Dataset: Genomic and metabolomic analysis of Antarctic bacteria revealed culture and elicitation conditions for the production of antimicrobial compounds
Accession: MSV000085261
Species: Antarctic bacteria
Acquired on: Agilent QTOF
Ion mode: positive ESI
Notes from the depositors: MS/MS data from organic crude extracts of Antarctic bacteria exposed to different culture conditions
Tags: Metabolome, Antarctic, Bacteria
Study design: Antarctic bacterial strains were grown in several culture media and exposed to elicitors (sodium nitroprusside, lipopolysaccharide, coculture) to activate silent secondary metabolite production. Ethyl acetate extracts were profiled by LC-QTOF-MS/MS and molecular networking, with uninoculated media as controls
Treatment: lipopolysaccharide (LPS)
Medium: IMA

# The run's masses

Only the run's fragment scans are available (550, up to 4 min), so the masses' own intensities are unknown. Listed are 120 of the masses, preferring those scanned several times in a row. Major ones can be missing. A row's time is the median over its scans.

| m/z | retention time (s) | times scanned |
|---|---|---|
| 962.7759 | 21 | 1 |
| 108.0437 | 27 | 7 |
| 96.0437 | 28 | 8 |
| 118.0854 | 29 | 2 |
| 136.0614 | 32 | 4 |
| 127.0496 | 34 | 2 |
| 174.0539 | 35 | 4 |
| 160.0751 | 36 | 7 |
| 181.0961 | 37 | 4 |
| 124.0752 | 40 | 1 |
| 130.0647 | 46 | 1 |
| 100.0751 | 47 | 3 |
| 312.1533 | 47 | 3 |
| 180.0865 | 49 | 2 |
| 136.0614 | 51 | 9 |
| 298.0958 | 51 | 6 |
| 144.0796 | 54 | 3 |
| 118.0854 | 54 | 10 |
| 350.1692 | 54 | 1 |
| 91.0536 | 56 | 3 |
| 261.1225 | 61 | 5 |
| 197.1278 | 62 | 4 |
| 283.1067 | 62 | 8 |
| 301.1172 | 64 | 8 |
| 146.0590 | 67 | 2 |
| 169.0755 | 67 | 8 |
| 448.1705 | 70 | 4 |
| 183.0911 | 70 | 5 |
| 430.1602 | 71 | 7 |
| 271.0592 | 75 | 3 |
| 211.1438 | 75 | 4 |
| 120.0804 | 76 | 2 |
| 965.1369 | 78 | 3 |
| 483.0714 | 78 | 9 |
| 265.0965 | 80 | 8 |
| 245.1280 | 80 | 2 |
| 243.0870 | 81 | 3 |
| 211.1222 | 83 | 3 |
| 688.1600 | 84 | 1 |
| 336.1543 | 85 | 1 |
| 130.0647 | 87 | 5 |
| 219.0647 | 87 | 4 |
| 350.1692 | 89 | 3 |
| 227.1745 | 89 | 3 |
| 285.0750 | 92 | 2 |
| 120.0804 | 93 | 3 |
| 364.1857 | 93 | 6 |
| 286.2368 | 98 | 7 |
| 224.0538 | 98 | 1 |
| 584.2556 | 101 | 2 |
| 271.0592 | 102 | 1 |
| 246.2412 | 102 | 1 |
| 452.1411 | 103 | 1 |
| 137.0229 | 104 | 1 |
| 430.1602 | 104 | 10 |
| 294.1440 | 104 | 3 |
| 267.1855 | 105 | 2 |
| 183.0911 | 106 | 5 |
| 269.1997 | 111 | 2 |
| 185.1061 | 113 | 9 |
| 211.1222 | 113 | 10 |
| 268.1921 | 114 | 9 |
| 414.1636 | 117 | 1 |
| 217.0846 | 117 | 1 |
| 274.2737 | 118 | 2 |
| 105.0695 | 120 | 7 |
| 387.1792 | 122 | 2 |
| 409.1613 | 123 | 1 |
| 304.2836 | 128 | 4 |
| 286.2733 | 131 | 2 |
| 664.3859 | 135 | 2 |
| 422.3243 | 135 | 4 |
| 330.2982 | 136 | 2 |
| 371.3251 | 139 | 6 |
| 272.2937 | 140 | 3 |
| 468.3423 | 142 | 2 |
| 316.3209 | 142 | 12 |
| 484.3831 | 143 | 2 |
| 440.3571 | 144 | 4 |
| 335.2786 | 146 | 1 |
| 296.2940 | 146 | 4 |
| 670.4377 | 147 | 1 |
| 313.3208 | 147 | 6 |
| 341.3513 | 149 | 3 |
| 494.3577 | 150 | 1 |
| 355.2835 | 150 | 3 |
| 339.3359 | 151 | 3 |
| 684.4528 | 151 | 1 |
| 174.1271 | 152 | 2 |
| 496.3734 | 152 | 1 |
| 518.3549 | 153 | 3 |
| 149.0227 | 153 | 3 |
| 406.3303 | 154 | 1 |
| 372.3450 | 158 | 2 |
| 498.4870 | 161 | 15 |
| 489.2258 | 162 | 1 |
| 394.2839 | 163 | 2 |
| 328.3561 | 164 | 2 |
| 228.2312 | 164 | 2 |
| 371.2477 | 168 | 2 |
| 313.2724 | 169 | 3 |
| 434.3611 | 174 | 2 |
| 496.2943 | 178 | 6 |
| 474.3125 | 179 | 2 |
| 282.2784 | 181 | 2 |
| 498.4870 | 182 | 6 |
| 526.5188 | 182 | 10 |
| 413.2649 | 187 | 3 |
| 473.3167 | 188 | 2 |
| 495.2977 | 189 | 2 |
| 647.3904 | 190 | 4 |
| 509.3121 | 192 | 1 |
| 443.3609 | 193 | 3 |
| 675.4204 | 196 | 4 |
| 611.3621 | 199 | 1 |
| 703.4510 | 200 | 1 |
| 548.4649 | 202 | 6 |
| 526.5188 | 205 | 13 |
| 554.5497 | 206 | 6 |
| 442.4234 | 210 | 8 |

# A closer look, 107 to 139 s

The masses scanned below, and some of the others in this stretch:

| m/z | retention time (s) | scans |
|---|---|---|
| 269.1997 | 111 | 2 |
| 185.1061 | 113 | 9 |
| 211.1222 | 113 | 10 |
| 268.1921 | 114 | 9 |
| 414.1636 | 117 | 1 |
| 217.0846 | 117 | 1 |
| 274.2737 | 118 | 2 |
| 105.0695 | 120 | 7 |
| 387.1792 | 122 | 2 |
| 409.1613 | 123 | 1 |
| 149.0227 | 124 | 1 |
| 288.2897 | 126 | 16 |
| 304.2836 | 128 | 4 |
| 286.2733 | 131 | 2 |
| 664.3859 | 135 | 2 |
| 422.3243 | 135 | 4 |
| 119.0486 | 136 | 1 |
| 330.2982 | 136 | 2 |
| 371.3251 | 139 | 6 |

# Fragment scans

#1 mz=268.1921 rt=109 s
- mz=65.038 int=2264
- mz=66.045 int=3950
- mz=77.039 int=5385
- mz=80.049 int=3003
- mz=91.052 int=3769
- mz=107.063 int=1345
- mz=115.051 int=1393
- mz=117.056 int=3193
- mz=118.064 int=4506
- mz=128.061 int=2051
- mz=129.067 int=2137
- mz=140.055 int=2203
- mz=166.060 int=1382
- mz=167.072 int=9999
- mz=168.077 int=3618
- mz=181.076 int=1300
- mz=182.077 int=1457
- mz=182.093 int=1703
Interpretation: Small ions: 77.039 C6H5+.

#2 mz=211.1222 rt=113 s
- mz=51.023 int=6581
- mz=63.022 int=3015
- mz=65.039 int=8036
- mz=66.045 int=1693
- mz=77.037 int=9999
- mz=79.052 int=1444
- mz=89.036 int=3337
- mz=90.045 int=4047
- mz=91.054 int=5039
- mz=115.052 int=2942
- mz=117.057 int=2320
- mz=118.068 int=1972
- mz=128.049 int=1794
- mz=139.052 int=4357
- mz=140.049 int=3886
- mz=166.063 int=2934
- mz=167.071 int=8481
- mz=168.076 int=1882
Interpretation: Likely formula C14H14N2 ([M+H]+, ion C14H15N2+). Estimated probability 0.88.
Ranked candidates for C14H14N2 [M+H]+:
  N,N-diphenylaziridin-1-amine, c1ccc(N(c2ccccc2)N2CC2)cc1, p=0.07
  2-ethenyl-1,1-diphenylhydrazine, C=CNN(c1ccccc1)c1ccccc1, p=0.05
  none of these, p=0.88
Annotated peaks:
  51.023 C4H3+
  63.022 C5H3+
  65.039 C5H5+
  77.037 C6H5+
  79.052 C6H7+
  91.054 C7H7+
  128.049 C9H6N+ (loss of C5H9N)
  139.052 C11H7+ (loss of C3H8N2)
  140.049 C10H6N+ (loss of C4H9N)
  166.063 C12H8N+ (loss of C2H7N)

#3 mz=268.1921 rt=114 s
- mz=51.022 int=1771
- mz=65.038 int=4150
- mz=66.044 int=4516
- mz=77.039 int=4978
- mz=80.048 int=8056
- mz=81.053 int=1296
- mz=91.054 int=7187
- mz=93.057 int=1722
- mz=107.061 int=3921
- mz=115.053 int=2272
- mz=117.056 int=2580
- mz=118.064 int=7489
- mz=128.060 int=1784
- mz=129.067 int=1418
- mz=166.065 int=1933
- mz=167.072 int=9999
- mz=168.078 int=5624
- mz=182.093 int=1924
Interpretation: Small ions: 91.054 C7H7+, 77.039 C6H5+. Commonly read as 91.054 (benzyl or tropylium), though other structures fit.

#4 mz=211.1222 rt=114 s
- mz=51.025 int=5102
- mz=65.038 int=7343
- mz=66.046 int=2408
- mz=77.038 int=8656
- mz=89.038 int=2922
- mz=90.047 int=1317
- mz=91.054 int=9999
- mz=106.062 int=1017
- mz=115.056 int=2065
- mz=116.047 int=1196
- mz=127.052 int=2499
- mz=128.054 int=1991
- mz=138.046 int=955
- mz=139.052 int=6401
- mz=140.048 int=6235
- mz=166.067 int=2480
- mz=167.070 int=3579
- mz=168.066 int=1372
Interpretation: Likely formula C14H14N2 ([M+H]+, ion C14H15N2+). Estimated probability 0.88.
Ranked candidates for C14H14N2 [M+H]+:
  N,N-diphenylaziridin-1-amine, c1ccc(N(c2ccccc2)N2CC2)cc1, p=0.07
  2-ethenyl-1,1-diphenylhydrazine, C=CNN(c1ccccc1)c1ccccc1, p=0.05
  none of these, p=0.88
Annotated peaks:
  65.038 C5H5+
  77.038 C6H5+
  89.038 C7H5+
  91.054 C7H7+
  127.052 C10H7+ (loss of C4H8N2)
  139.052 C11H7+ (loss of C3H8N2)
  140.048 C10H6N+ (loss of C4H9N)

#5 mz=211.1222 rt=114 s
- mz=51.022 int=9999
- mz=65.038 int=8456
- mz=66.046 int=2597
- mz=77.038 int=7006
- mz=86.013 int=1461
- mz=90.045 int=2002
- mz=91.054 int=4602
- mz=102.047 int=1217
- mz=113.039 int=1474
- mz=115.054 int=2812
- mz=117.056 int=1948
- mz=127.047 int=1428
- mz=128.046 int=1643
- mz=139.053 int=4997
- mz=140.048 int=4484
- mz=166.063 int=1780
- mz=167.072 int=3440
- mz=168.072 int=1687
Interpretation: Likely formula C14H14N2 ([M+H]+, ion C14H15N2+). Estimated probability 0.87.
Ranked candidates for C14H14N2 [M+H]+:
  N,N-diphenylaziridin-1-amine, c1ccc(N(c2ccccc2)N2CC2)cc1, p=0.07
  2-ethenyl-1,1-diphenylhydrazine, C=CNN(c1ccccc1)c1ccccc1, p=0.05
  none of these, p=0.88
Annotated peaks:
  51.022 C4H3+
  65.038 C5H5+
  77.038 C6H5+
  91.054 C7H7+
  113.039 C9H5+ (loss of C5H10N2)
  115.054 C9H7+ (loss of C5H8N2)
  139.053 C11H7+ (loss of C3H8N2)
  140.048 C10H6N+ (loss of C4H9N)
  166.063 C12H8N+ (loss of C2H7N)

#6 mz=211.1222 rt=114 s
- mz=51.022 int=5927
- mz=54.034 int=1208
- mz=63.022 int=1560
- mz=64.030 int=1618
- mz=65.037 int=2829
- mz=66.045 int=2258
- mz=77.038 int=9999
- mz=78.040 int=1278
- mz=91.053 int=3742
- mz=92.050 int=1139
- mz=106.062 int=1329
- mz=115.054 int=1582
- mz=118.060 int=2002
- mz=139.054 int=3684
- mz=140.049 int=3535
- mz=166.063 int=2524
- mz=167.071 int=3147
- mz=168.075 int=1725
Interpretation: Likely formula C14H14N2 ([M+H]+, ion C14H15N2+). Estimated probability 0.87.
Ranked candidates for C14H14N2 [M+H]+:
  N,N-diphenylaziridin-1-amine, c1ccc(N(c2ccccc2)N2CC2)cc1, p=0.07
  2-ethenyl-1,1-diphenylhydrazine, C=CNN(c1ccccc1)c1ccccc1, p=0.05
  none of these, p=0.88
Annotated peaks:
  51.022 C4H3+
  54.034 C3H4N+
  63.022 C5H3+
  65.037 C5H5+
  77.038 C6H5+
  91.053 C7H7+
  92.050 C6H6N+
  115.054 C9H7+ (loss of C5H8N2)
  139.054 C11H7+ (loss of C3H8N2)
  140.049 C10H6N+ (loss of C4H9N)

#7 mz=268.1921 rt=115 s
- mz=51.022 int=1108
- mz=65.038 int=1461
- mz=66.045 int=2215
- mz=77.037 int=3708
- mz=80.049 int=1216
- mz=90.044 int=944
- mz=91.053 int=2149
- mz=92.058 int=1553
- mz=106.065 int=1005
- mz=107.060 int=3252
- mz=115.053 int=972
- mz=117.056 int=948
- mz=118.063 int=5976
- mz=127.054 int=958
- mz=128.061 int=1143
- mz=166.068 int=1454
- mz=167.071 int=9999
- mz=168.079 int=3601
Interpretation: Candidate ion formulas, none certain: C15H26NO3+ 0.18. Small ions: 106.065 C7H8N+.

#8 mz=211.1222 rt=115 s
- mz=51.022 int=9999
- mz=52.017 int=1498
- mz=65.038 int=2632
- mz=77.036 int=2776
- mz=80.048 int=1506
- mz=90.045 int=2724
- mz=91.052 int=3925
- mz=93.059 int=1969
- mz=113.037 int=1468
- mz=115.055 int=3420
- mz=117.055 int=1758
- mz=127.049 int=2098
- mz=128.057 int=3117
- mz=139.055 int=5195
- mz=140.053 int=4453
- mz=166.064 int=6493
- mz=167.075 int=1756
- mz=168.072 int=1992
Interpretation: Likely formula C14H14N2 ([M+H]+, ion C14H15N2+). A better scan would help confirm this. Estimated probability 0.81.
Annotated peaks:
  51.022 C4H3+
  52.017 C3H2N+
  65.038 C5H5+
  80.048 C5H6N+
  113.037 C9H5+ (loss of C5H10N2)
  115.055 C9H7+ (loss of C5H8N2)
  139.055 C11H7+ (loss of C3H8N2)
  166.064 C12H8N+ (loss of C2H7N)

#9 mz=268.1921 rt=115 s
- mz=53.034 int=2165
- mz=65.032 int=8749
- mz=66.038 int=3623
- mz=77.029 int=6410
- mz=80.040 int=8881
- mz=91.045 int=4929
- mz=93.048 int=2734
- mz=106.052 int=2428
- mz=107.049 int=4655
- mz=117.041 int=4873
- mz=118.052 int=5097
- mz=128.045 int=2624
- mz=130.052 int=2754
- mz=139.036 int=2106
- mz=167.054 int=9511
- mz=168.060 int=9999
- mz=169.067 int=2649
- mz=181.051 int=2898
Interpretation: Unassigned.

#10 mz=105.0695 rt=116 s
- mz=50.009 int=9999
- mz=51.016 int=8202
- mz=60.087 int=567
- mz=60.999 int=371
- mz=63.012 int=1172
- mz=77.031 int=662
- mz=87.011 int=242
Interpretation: Ion formula C8H9+; adduct and structure open. Some main peaks are unassigned, so the spectrum may be mixed.

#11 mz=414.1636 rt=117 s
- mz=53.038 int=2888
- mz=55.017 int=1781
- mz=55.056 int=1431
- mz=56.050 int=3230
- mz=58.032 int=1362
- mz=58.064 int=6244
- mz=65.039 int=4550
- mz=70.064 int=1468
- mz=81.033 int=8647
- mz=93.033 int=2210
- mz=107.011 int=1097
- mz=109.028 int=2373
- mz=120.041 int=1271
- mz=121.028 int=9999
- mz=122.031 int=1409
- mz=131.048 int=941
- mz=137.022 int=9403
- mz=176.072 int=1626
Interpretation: Candidate ion formulas, none certain: C21H24N3O6+ 0.22. Small ions: 70.064 C4H8N+, 65.039 C5H5+, 58.064 C3H8N+, 56.050 C3H6N+, 55.017 C3H3O+.

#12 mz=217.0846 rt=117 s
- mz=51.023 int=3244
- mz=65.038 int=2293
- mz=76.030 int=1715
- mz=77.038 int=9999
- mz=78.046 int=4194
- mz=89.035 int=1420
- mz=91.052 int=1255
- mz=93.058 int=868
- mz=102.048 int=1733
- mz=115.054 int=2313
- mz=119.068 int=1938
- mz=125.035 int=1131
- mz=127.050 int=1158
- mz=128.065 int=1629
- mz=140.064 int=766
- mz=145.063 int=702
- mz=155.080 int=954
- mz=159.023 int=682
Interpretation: Likely formula C13H12O3 ([M+H]+, ion C13H13O3+). Estimated probability 0.82.
Ranked candidates for C13H12O3 [M+H]+:
  2-(naphthalen-2-yloxy)propanoic acid, CC(Oc1ccc2ccccc2c1)C(=O)O, p=0.19
  3-naphthalen-1-yloxypropanoic acid, O=C(O)CCOc1cccc2ccccc12, p=0.04
  none of these, p=0.77
Annotated peaks:
  51.023 C4H3+
  65.038 C5H5+
  77.038 C6H5+
  115.054 C9H7+
  145.063 C10H9O+ (loss of C3H4O2)

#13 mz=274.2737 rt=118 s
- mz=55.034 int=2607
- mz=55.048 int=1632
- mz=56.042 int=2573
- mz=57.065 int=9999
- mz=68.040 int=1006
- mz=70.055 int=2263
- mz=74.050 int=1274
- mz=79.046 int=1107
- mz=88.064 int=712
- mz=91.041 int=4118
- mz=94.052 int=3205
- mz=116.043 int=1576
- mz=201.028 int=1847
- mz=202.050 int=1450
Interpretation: Ion formula C16H36NO2+; adduct and structure open. A better scan would help confirm this. Some main peaks are unassigned, so the spectrum may be mixed.

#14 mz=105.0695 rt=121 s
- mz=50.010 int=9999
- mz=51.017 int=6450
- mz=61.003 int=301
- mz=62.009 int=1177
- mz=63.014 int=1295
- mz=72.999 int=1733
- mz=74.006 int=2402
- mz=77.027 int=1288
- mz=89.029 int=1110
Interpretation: Ion formula C8H9+; adduct and structure open. Some main peaks are unassigned, so the spectrum may be mixed.

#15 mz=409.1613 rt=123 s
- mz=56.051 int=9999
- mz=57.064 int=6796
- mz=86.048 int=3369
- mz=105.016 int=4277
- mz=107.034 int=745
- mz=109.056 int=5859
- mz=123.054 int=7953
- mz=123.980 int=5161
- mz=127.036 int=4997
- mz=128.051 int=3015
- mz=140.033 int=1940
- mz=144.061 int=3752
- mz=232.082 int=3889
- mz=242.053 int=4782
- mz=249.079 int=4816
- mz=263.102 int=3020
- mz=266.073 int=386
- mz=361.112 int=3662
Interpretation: Neutral losses: C6H10O4 to 263.102. Small ions: 105.016 C3H5O4+, 56.051 C3H6N+.

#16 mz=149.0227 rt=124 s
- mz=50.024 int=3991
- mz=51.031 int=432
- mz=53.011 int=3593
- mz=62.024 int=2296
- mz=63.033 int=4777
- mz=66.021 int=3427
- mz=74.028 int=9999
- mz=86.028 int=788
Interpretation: Ion formula probably C8H5O3+. Some main peaks are unassigned, so the spectrum may be mixed.

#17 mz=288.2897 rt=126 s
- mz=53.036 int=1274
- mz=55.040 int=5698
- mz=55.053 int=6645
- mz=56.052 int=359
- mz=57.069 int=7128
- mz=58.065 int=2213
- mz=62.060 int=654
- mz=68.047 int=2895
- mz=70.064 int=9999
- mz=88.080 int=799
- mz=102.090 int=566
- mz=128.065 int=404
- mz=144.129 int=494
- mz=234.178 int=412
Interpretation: Ion formula probably C17H38NO2+. Estimated probability 0.72.
Ranked candidates for C17H34O2 [M+NH4]+:
  Isopropyl myristate, CCCCCCCCCCCCCC(=O)OC(C)C, p=0.14
  Ethyl pentadecanoate, CCCCCCCCCCCCCCC(=O)OCC, p=0.05
  Nonyl octanoate, CCCCCCCCCOC(=O)CCCCCCC, p=0.04
  none of these, p=0.77
Annotated peaks:
  55.053 C4H7+
  57.069 C4H9+
  58.065 C3H8N+
  62.060 C2H8NO+
  70.064 C4H8N+
  102.090 C5H12NO+

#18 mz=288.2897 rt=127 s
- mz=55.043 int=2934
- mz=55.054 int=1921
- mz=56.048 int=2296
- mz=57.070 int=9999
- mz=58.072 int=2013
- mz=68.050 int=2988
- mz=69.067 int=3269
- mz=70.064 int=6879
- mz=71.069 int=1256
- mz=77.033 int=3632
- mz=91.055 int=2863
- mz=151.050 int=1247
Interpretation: Ion formula C17H38NO2+; adduct and structure open. Estimated probability 0.93. Class: Fatty Acyls.
Annotated peaks:
  55.054 C4H7+
  57.070 C4H9+

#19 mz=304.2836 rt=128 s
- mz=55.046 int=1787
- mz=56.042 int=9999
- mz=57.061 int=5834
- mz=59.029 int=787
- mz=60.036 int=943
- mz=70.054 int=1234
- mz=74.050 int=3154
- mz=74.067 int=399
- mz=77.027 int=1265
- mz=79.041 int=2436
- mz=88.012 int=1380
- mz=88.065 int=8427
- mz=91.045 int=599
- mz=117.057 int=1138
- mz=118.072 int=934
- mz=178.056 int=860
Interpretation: Ion formula probably C17H38NO3+. Another ion of the same compound would help confirm this. Some main peaks are unassigned, so the spectrum may be mixed.

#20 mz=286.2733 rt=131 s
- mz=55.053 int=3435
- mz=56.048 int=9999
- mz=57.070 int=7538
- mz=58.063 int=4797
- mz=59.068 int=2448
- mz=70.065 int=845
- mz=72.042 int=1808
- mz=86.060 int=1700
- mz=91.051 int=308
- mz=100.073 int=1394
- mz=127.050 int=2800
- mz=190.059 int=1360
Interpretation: Ion formula C17H36NO2+; adduct and structure open. Estimated probability 1.00.
Annotated peaks:
  55.053 C4H7+
  56.048 C3H6N+
  57.070 C4H9+
  70.065 C4H8N+
  86.060 C4H8NO+

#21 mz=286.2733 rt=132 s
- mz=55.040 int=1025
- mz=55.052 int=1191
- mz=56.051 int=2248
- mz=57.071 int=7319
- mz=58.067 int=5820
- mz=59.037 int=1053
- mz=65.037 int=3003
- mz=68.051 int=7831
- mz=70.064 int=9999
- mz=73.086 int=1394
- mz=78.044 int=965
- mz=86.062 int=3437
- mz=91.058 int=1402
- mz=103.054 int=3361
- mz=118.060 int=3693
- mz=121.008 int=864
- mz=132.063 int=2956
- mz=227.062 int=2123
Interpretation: Likely formula C17H35NO2 ([M+H]+, ion C17H36NO2+). Estimated probability 0.86.
Annotated peaks:
  55.052 C4H7+
  56.051 C3H6N+
  57.071 C4H9+
  65.037 C5H5+
  68.051 C4H6N+
  70.064 C4H8N+

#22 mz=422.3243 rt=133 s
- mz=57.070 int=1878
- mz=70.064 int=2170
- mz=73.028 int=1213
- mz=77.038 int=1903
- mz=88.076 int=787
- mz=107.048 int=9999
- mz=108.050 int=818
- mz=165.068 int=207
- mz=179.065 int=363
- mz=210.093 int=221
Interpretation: Small ions: 88.076 C4H10NO+, 73.028 C3H5O2+, 70.064 C4H8N+, 57.070 C4H9+. Commonly read as 70.064 (proline immonium), though other structures fit.

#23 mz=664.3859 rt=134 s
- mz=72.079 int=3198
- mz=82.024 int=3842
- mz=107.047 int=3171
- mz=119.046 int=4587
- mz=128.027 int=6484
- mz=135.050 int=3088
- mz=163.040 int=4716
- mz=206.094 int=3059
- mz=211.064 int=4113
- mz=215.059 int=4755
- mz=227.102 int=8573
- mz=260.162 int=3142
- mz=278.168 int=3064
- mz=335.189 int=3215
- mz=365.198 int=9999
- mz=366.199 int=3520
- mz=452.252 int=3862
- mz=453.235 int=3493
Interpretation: Ion formula probably C31H55N5NaO9+. Another ion of the same compound would help confirm this. Estimated probability 0.72.
Annotated peaks:
  72.079 C4H10N+
  163.040 C9H7O3+
  278.168 C11H24N3O5+

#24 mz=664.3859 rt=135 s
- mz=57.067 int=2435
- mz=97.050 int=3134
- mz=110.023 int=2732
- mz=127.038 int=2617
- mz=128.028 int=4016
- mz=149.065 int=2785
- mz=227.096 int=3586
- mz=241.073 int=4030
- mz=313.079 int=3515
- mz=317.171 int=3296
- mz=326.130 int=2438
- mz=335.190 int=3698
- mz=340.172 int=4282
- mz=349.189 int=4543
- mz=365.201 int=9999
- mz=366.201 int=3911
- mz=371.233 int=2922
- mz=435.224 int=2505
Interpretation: Ion formula probably C31H55N5NaO9+. Another ion of the same compound would help confirm this. Estimated probability 0.71.
Annotated peaks:
  110.023 C5H4NO2+
  127.038 C6H7O3+
  227.096 C5H15N4O6+

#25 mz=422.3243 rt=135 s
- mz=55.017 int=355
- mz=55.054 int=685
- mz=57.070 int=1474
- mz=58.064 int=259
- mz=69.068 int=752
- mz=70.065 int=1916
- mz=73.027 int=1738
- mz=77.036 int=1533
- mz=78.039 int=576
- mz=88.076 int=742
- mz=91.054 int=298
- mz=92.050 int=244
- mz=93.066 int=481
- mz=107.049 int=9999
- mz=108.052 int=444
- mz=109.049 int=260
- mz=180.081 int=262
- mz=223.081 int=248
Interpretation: Candidate ion formulas, none certain: C25H44NO4+ 0.72. If C25H44NO4+: peaks explained: 107.049 C7H7O+, 88.076 C4H10NO+, 73.027 C3H5O2+, 70.065 C4H8N+, 69.068 C5H9+, 57.070 C4H9+, 55.054 C4H7+.

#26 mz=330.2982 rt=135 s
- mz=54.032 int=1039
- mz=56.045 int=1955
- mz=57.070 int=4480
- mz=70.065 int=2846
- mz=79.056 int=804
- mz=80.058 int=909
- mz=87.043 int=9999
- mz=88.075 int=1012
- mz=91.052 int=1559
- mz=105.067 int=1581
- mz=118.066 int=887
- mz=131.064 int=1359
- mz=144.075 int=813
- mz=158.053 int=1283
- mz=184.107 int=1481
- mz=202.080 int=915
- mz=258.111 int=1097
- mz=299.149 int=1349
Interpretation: Ion formula probably C19H40NO3+. Estimated probability 0.79.
Annotated peaks:
  57.070 C4H9+
  79.056 C6H7+
  87.043 C4H7O2+

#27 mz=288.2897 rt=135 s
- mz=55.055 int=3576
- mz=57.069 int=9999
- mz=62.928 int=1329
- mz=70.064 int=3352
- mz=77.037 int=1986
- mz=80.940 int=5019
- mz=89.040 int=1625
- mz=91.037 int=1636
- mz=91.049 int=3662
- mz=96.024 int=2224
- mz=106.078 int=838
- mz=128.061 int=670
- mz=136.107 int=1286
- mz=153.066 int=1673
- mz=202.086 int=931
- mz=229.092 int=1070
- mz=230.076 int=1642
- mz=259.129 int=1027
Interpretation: Ion formula C17H38NO2+; adduct and structure open. A better scan would help confirm this. Some main peaks are unassigned, so the spectrum may be mixed.

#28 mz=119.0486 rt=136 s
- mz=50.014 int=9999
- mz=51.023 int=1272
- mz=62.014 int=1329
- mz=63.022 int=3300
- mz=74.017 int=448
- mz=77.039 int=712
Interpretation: Ion formula C8H7O+; adduct and structure open. Estimated probability 1.00.
Annotated peaks:
  51.023 C4H3+ (loss of C4H4O)
  63.022 C5H3+ (loss of C3H4O)
  77.039 C6H5+ (loss of C2H2O)

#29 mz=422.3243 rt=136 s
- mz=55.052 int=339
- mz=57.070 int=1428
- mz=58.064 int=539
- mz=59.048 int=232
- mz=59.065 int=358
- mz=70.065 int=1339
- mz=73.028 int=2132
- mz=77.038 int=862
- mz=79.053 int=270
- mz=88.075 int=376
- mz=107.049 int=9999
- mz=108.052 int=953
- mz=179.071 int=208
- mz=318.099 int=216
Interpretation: Candidate ion formulas, none certain: C25H44NO4+ 0.83. If C25H44NO4+: fragment formulas: 107.049 C7H7O+, 77.038 C6H5+, 73.028 C3H5O2+, 70.065 C4H8N+, 58.064 C3H8N+, 57.070 C4H9+.

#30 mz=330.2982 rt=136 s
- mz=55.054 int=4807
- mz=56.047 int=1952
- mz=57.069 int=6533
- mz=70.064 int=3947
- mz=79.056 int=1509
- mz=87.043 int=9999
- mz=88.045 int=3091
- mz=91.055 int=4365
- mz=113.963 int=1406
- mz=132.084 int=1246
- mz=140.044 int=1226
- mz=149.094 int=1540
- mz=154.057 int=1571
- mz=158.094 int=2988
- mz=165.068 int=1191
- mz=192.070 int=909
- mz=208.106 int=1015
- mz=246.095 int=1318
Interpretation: Ion formula probably C19H40NO3+. Estimated probability 0.81.
Annotated peaks:
  55.054 C4H7+
  57.069 C4H9+
  70.064 C4H8N+
  87.043 C4H7O2+
  91.055 C7H7+

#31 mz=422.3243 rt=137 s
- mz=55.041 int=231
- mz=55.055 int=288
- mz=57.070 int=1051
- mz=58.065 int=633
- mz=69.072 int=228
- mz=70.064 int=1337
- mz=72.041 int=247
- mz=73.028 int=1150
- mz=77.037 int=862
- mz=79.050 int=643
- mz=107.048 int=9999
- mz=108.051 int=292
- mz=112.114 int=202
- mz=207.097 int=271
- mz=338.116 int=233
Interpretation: Candidate ion formulas, none certain: C25H44NO4+ 0.78. If C25H44NO4+: fragments: 107.048 C7H7O+, 77.037 C6H5+, 73.028 C3H5O2+, 70.064 C4H8N+, 58.065 C3H8N+, 57.070 C4H9+.

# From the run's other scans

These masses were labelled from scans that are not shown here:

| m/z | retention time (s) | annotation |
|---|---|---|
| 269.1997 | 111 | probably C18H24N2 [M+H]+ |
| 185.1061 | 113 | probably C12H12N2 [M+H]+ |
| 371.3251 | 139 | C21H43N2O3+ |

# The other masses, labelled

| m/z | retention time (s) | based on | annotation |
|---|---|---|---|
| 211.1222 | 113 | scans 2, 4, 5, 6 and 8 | probably C14H14N2 [M+H]+ |
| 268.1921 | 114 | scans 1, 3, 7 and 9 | unassigned |
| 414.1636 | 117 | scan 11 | unassigned |
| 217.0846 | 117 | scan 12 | probably C13H12O3 [M+H]+ |
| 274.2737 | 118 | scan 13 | probably C16H36NO2+ (the spectrum may be mixed) |
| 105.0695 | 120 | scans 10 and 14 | probably C8H9+ (the spectrum may be mixed) |
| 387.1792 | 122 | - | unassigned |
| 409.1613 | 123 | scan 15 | unassigned |
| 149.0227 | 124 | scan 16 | tentatively C8H5O3+ (the spectrum may be mixed) |
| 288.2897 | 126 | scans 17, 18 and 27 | tentatively C17H38NO2+ |
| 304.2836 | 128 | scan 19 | tentatively C17H38NO3+ (the spectrum may be mixed) |
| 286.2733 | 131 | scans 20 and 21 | probably C17H35NO2 [M+H]+ |
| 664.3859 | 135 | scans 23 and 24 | tentatively C31H55N5NaO9+ |
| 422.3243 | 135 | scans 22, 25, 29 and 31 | unassigned |
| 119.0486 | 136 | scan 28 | C8H7O+ |
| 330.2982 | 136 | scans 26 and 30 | tentatively C19H40NO3+ |